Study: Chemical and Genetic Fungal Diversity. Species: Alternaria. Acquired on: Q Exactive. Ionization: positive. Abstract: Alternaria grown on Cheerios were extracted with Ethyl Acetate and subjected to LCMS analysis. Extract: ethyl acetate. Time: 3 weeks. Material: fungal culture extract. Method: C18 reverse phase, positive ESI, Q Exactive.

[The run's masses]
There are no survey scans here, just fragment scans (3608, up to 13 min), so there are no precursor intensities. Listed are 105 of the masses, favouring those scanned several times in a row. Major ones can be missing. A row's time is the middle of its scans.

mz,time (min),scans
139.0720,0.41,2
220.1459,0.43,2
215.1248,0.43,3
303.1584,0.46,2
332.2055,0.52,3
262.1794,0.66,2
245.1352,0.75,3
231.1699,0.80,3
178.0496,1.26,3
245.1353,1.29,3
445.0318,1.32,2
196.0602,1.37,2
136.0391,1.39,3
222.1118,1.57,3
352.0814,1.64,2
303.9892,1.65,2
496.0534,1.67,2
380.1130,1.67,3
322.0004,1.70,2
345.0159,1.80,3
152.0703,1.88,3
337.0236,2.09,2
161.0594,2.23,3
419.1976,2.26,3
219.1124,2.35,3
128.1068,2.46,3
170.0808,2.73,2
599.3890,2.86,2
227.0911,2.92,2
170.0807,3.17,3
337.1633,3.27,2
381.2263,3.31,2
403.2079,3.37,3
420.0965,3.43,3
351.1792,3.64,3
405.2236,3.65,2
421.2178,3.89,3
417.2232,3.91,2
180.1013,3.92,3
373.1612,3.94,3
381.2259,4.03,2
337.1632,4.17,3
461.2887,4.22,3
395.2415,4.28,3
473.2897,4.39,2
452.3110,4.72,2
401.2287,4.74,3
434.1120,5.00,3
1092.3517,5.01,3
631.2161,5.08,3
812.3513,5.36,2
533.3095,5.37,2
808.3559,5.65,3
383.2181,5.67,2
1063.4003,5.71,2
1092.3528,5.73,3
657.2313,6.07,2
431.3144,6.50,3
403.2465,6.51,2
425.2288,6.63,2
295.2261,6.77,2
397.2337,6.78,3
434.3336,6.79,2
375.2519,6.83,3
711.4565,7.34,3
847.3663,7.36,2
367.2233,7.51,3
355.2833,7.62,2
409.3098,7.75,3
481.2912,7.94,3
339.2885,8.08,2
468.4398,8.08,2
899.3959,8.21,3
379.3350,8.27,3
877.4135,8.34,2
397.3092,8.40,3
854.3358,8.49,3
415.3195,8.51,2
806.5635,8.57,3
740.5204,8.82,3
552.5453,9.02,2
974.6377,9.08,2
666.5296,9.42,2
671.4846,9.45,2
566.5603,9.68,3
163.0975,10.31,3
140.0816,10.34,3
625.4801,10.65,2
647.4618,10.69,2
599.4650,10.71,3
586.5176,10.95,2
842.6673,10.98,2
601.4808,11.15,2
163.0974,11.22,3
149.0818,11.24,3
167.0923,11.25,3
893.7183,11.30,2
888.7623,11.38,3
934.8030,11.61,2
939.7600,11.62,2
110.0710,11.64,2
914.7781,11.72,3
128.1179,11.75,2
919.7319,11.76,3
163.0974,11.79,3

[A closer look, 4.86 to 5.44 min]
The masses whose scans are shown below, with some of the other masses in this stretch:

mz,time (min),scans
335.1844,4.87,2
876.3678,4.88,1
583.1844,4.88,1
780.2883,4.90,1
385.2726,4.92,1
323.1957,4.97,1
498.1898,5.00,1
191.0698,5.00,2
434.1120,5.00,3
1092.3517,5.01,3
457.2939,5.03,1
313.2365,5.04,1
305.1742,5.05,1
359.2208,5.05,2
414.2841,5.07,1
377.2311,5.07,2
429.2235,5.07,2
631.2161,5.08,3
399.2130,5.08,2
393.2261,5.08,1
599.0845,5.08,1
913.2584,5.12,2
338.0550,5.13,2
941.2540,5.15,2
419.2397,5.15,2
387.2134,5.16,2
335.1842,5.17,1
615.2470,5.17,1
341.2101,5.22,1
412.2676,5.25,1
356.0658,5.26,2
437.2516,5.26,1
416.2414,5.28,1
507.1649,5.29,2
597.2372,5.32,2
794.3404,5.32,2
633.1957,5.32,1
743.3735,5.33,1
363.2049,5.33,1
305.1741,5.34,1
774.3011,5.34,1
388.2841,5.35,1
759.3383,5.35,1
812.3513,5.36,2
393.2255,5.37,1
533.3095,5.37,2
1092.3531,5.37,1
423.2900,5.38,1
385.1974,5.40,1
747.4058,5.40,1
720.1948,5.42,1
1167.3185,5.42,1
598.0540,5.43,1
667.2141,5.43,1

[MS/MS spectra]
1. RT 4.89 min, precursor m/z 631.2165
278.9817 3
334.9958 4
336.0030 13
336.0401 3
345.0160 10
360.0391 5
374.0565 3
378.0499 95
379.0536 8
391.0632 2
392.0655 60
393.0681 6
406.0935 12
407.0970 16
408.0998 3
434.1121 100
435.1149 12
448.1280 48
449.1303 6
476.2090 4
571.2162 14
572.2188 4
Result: No confident match or formula.

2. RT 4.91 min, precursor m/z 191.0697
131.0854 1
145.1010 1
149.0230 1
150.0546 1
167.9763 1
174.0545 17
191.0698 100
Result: The ion is C11H11O3+. A better scan would help confirm this.

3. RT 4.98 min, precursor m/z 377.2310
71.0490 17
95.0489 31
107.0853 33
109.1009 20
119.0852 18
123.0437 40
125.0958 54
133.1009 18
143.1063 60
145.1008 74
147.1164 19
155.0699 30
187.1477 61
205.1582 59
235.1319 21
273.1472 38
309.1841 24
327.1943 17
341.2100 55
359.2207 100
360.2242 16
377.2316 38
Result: The ion is C22H33O5+. Class: Prenol lipids.
Annotated peaks:
  m/z 71.0490 C4H7O+
  m/z 95.0489 C6H7O+
  m/z 107.0853 C8H11+
  m/z 109.1009 C8H13+
  m/z 119.0852 C9H11+
  m/z 123.0437 C7H7O2+
  m/z 125.0958 C8H13O+
  m/z 133.1009 C10H13+
  m/z 143.1063 C8H15O2+
  m/z 145.1008 C11H13+
  m/z 147.1164 C11H15+
  m/z 155.0699 C8H11O3+
  m/z 187.1477 C14H19+ loss of C8H14O5
  m/z 205.1582 C14H21O+ loss of C8H12O4
  m/z 235.1319 C14H19O3+ loss of C8H14O2
  m/z 273.1472 C17H21O3+ loss of C5H12O2
  m/z 309.1841 C21H25O2+
  m/z 327.1943 C21H27O3+
  m/z 341.2100 C22H29O3+ loss of 2 H2O
  m/z 359.2207 C22H31O4+ loss of H2O
  m/z 377.2316 C22H33O5+ (precursor)

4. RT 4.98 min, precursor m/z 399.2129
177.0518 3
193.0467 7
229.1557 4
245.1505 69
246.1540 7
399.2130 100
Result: C22H32NaO5+; most likely C22H32O5 as [M+Na]+. No structure assigned. Class: Prenol lipids.
Annotated peaks:
  m/z 177.0518 C8H10NaO3+
  m/z 193.0467 C8H10NaO4+
  m/z 229.1557 C14H22NaO+ loss of C8H10O4
  m/z 245.1505 C14H22NaO2+ loss of C8H10O3
  m/z 399.2130 C22H32NaO5+ (precursor)

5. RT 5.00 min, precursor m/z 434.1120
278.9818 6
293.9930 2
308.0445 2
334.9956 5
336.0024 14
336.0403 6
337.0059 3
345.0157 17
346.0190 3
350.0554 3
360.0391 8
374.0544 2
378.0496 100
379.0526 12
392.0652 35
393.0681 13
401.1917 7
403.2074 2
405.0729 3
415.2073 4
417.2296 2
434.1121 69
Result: Precursor loses C3H6 to 392.0652, C4H8 to 378.0496. Ranked ion formulas (unconfirmed): C18H26ClNO7P+ 0.09.

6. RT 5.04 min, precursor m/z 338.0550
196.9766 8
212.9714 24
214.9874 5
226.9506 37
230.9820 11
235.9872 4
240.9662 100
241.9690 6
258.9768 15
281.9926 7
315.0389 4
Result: Reads as inorganic or metal-containing ion.

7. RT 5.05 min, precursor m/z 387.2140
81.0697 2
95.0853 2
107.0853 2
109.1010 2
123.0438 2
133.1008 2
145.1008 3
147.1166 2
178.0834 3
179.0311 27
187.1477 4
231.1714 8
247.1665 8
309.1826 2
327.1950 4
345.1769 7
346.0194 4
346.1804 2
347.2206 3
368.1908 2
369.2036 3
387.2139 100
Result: C21H32NaO5+; most likely C21H32O5 as [M+Na]+. No structure assigned. A better scan would help confirm this.
Annotated peaks:
  m/z 81.0697 C6H9+
  m/z 95.0853 C7H11+
  m/z 107.0853 C8H11+
  m/z 109.1010 C8H13+
  m/z 123.0438 C7H7O2+
  m/z 133.1008 C10H13+
  m/z 145.1008 C11H13+
  m/z 147.1166 C11H15+
  m/z 179.0311 C7H8NaO4+
  m/z 187.1477 C14H19+
  m/z 231.1714 C14H24NaO+ loss of C7H8O4
  m/z 247.1665 C14H24NaO2+ loss of C7H8O3
  m/z 309.1826 C19H26NaO2+ loss of C2H6O3
  m/z 327.1950 C21H27O3+
  m/z 347.2206 C21H31O4+ loss of HNaO
  m/z 369.2036 C21H30NaO4+ loss of H2O
  m/z 387.2139 C21H32NaO5+ (precursor)

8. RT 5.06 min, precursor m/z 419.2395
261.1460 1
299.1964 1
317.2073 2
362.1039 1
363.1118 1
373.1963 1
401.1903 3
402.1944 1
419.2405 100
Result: C22H36NaO6+; most likely C22H36O6 as [M+Na]+. No structure assigned.

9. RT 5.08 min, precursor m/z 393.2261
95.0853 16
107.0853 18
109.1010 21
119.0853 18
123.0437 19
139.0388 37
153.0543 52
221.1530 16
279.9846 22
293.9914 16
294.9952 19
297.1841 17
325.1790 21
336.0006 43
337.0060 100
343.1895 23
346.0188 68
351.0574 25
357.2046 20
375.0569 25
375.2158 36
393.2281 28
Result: C22H33O6+; most likely C22H32O6 as [M+H]+. No structure assigned.
Chance of each structure for C22H32O6 [M+H]+:
  Epoxyphomalin C, C=C1C(O)C(O)C2(CC3C(C)=CCC4C(C)(C(=O)O)CCCC34C)OC2C1O 0.15
  something else 0.85
Annotated peaks:
  m/z 95.0853 C7H11+
  m/z 107.0853 C8H11+
  m/z 109.1010 C8H13+
  m/z 119.0853 C9H11+
  m/z 123.0437 C7H7O2+
  m/z 139.0388 C7H7O3+
  m/z 153.0543 C8H9O3+
  m/z 221.1530 C14H21O2+ loss of C8H12O4
  m/z 297.1841 C20H25O2+
  m/z 325.1790 C21H25O3+
  m/z 343.1895 C21H27O4+
  m/z 357.2046 C22H29O4+ loss of 2 H2O
  m/z 375.2158 C22H31O5+ loss of H2O
  m/z 393.2281 C22H33O6+ (precursor)

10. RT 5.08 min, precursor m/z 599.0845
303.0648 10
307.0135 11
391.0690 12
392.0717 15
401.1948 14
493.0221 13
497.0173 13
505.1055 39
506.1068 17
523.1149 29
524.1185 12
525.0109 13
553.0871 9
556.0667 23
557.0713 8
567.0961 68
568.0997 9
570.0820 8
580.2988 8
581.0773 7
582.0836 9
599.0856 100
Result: Best formula C17H18F3N8O11P as [M+H]+; not identified further.
Annotated peaks:
  m/z 497.0173 C12H9F3N8O9P+ loss of C5H10O2
  m/z 525.0109 C13H9F3N8O10P+ loss of C4H10O
  m/z 570.0820 C16H18F3N8O10P+•
  m/z 582.0836 C17H18F3N8O10P+•
  m/z 599.0856 C17H19F3N8O11P+ (precursor)

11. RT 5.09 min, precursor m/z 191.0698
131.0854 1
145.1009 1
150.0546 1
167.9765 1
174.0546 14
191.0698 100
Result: Ion formula probably C11H11O3+. A better scan would help confirm this.

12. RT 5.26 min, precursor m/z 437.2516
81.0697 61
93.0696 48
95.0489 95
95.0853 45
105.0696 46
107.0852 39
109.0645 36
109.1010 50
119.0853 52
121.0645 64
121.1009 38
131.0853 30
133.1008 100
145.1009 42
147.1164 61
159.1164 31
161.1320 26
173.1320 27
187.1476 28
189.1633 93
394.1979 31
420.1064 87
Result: Ion C24H37O7+; neutral C24H36O7, RDBE 7; structure open.
Annotated peaks:
  m/z 81.0697 C6H9+
  m/z 93.0696 C7H9+
  m/z 95.0489 C6H7O+
  m/z 95.0853 C7H11+
  m/z 105.0696 C8H9+
  m/z 107.0852 C8H11+
  m/z 109.0645 C7H9O+
  m/z 109.1010 C8H13+
  m/z 119.0853 C9H11+
  m/z 121.0645 C8H9O+
  m/z 131.0853 C10H11+
  m/z 133.1008 C10H13+
  m/z 145.1009 C11H13+
  m/z 147.1164 C11H15+
  m/z 159.1164 C12H15+
  m/z 161.1320 C12H17+
  m/z 173.1320 C13H17+
  m/z 187.1476 C14H19+
  m/z 189.1633 C14H21+
  m/z 394.1979 C21H30O7+•

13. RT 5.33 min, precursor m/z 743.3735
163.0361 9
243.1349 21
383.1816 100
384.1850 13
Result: Ion formula probably C42H56NaO10+. Class: Naphthopyrans.
Annotated peaks:
  m/z 163.0361 C7H8NaO3+
  m/z 243.1349 C14H20NaO2+
  m/z 383.1816 C21H28NaO5+

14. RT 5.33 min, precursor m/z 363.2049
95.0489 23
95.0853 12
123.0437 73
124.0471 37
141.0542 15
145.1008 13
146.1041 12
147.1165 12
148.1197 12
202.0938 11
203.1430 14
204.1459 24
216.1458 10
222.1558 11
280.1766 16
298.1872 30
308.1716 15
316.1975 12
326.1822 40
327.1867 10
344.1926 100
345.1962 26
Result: By mass alone: 147.1165 C11H15+, 145.1008 C11H13+, 141.0542 C7H9O3+, 123.0437 C7H7O2+, 95.0853 C7H11+, 95.0489 C6H7O+.

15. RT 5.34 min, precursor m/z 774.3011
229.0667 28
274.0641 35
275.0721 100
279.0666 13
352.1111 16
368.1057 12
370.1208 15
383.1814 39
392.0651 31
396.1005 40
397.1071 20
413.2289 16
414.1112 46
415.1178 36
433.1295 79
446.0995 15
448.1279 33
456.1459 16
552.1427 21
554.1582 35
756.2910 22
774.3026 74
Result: Precursor loses H2O to 756.2910.

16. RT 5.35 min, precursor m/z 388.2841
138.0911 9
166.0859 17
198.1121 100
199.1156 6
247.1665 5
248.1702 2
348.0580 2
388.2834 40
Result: By mass alone: 138.0911 C8H12NO+. Ranked ion formulas (unconfirmed): C24H38NO3+ 0.45.

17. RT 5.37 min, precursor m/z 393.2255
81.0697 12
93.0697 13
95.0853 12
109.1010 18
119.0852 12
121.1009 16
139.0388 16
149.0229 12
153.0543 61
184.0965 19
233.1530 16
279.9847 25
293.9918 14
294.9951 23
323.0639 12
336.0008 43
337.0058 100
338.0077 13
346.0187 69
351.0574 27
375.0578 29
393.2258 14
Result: The ion is C22H33O6+. A better scan would help confirm this.

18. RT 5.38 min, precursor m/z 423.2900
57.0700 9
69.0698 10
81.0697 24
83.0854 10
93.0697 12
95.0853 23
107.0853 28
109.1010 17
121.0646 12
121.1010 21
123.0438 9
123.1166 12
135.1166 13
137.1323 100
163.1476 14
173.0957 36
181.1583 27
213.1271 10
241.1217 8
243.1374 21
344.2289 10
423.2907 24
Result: Ion formula probably C28H39O3+.
Annotated peaks:
  m/z 57.0700 C4H9+
  m/z 69.0698 C5H9+
  m/z 81.0697 C6H9+
  m/z 83.0854 C6H11+
  m/z 93.0697 C7H9+
  m/z 95.0853 C7H11+
  m/z 107.0853 C8H11+
  m/z 109.1010 C8H13+
  m/z 121.0646 C8H9O+
  m/z 123.0438 C7H7O2+
  m/z 123.1166 C9H15+
  m/z 135.1166 C10H15+
  m/z 137.1323 C10H17+
  m/z 163.1476 C12H19+
  m/z 173.0957 C12H13O+
  m/z 181.1583 C12H21O+
  m/z 213.1271 C15H17O+
  m/z 241.1217 C16H17O2+ loss of C12H22O
  m/z 243.1374 C16H19O2+ loss of C12H20O
  m/z 423.2907 C28H39O3+ (precursor)

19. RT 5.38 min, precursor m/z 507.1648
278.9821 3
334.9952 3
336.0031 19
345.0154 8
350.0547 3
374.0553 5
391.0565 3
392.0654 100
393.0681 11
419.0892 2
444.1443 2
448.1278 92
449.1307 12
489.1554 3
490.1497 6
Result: Unknown.

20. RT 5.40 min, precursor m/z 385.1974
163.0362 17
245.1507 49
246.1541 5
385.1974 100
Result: C21H30NaO5+; most likely C21H30O5 as [M+Na]+. No structure assigned.
Chance of each structure for C21H30O5 [M+Na]+:
  Talarolutin A, CC1CC(=O)C2=C(O1)OC1(C)CCC3C(C)(C)C(O)CC(=O)C3(C)C1C2 0.06
  CC1CC(=O)C2=C(O1)OC1(C)CCC3(O)C(C)(C)CCC(=O)C3(C)C1C2 0.04
  something else 0.90
Annotated peaks:
  m/z 163.0362 C7H8NaO3+
  m/z 245.1507 C14H22NaO2+ loss of C7H8O3
  m/z 385.1974 C21H30NaO5+ (precursor)

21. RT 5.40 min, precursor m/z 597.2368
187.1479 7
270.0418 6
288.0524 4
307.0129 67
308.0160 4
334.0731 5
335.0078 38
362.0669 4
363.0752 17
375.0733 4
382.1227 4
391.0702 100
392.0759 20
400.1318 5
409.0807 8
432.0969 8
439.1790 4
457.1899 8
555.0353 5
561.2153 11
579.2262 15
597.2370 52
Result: Precursor loses H2O to 579.2262, 2 H2O to 561.2153. Ranked ion formulas (unconfirmed): C30H37N4O7S+ 0.11.

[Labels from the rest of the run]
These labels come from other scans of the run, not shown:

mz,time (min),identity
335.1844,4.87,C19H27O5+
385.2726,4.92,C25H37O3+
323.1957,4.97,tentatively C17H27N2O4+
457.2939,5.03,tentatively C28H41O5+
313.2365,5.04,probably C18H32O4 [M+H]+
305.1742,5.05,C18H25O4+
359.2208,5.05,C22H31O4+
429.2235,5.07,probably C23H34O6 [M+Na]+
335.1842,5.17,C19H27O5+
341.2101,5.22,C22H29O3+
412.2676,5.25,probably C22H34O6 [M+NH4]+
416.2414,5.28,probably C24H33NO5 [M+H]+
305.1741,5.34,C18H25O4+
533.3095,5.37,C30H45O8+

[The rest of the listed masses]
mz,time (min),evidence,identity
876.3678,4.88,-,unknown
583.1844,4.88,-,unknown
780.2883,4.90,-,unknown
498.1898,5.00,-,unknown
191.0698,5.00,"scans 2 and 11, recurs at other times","probably C11H11O3+ (perhaps background, or a peak's tail)"
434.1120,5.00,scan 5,unknown
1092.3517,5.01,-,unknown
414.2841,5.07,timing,probably [M+NH4]+ of the molecule that gives 419.2397 (C22H36O6)
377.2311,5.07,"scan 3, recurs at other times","C22H33O5+ (perhaps background, or a peak's tail)"
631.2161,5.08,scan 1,unknown
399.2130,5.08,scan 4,probably C22H32O5 [M+Na]+
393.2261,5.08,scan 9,probably C22H32O6 [M+H]+
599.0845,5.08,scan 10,probably C17H18F3N8O11P [M+H]+
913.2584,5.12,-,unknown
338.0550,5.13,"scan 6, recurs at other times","probably an inorganic or metal-containing ion (perhaps background, or a peak's tail)"
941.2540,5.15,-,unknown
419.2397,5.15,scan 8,probably C22H36O6 [M+Na]+
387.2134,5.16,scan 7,probably C21H32O5 [M+Na]+
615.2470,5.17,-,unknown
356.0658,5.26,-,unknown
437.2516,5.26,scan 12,C24H37O7+
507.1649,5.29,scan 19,unknown
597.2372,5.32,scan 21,unknown
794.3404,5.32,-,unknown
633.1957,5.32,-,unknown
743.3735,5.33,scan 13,tentatively C42H56NaO10+
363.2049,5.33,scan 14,unknown
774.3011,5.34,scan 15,unknown
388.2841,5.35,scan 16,unknown
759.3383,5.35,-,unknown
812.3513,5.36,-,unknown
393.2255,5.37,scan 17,probably C22H33O6+
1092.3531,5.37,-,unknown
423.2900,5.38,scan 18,tentatively C28H39O3+
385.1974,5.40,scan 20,probably C21H30O5 [M+Na]+
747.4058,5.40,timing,probably [2M+Na]+ of the molecule that gives 385.1974 (C21H30O5)
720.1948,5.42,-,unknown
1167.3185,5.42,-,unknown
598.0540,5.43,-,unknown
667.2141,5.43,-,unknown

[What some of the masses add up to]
- At 5.15 min, 2 masses probably come from one molecule, C22H36O6: 419.2397 [M+Na]+ and 414.2841 [M+NH4]+.
- At 5.40 min, 2 masses probably come from one molecule, C21H30O5: 385.1974 [M+Na]+ and 747.4058 [2M+Na]+.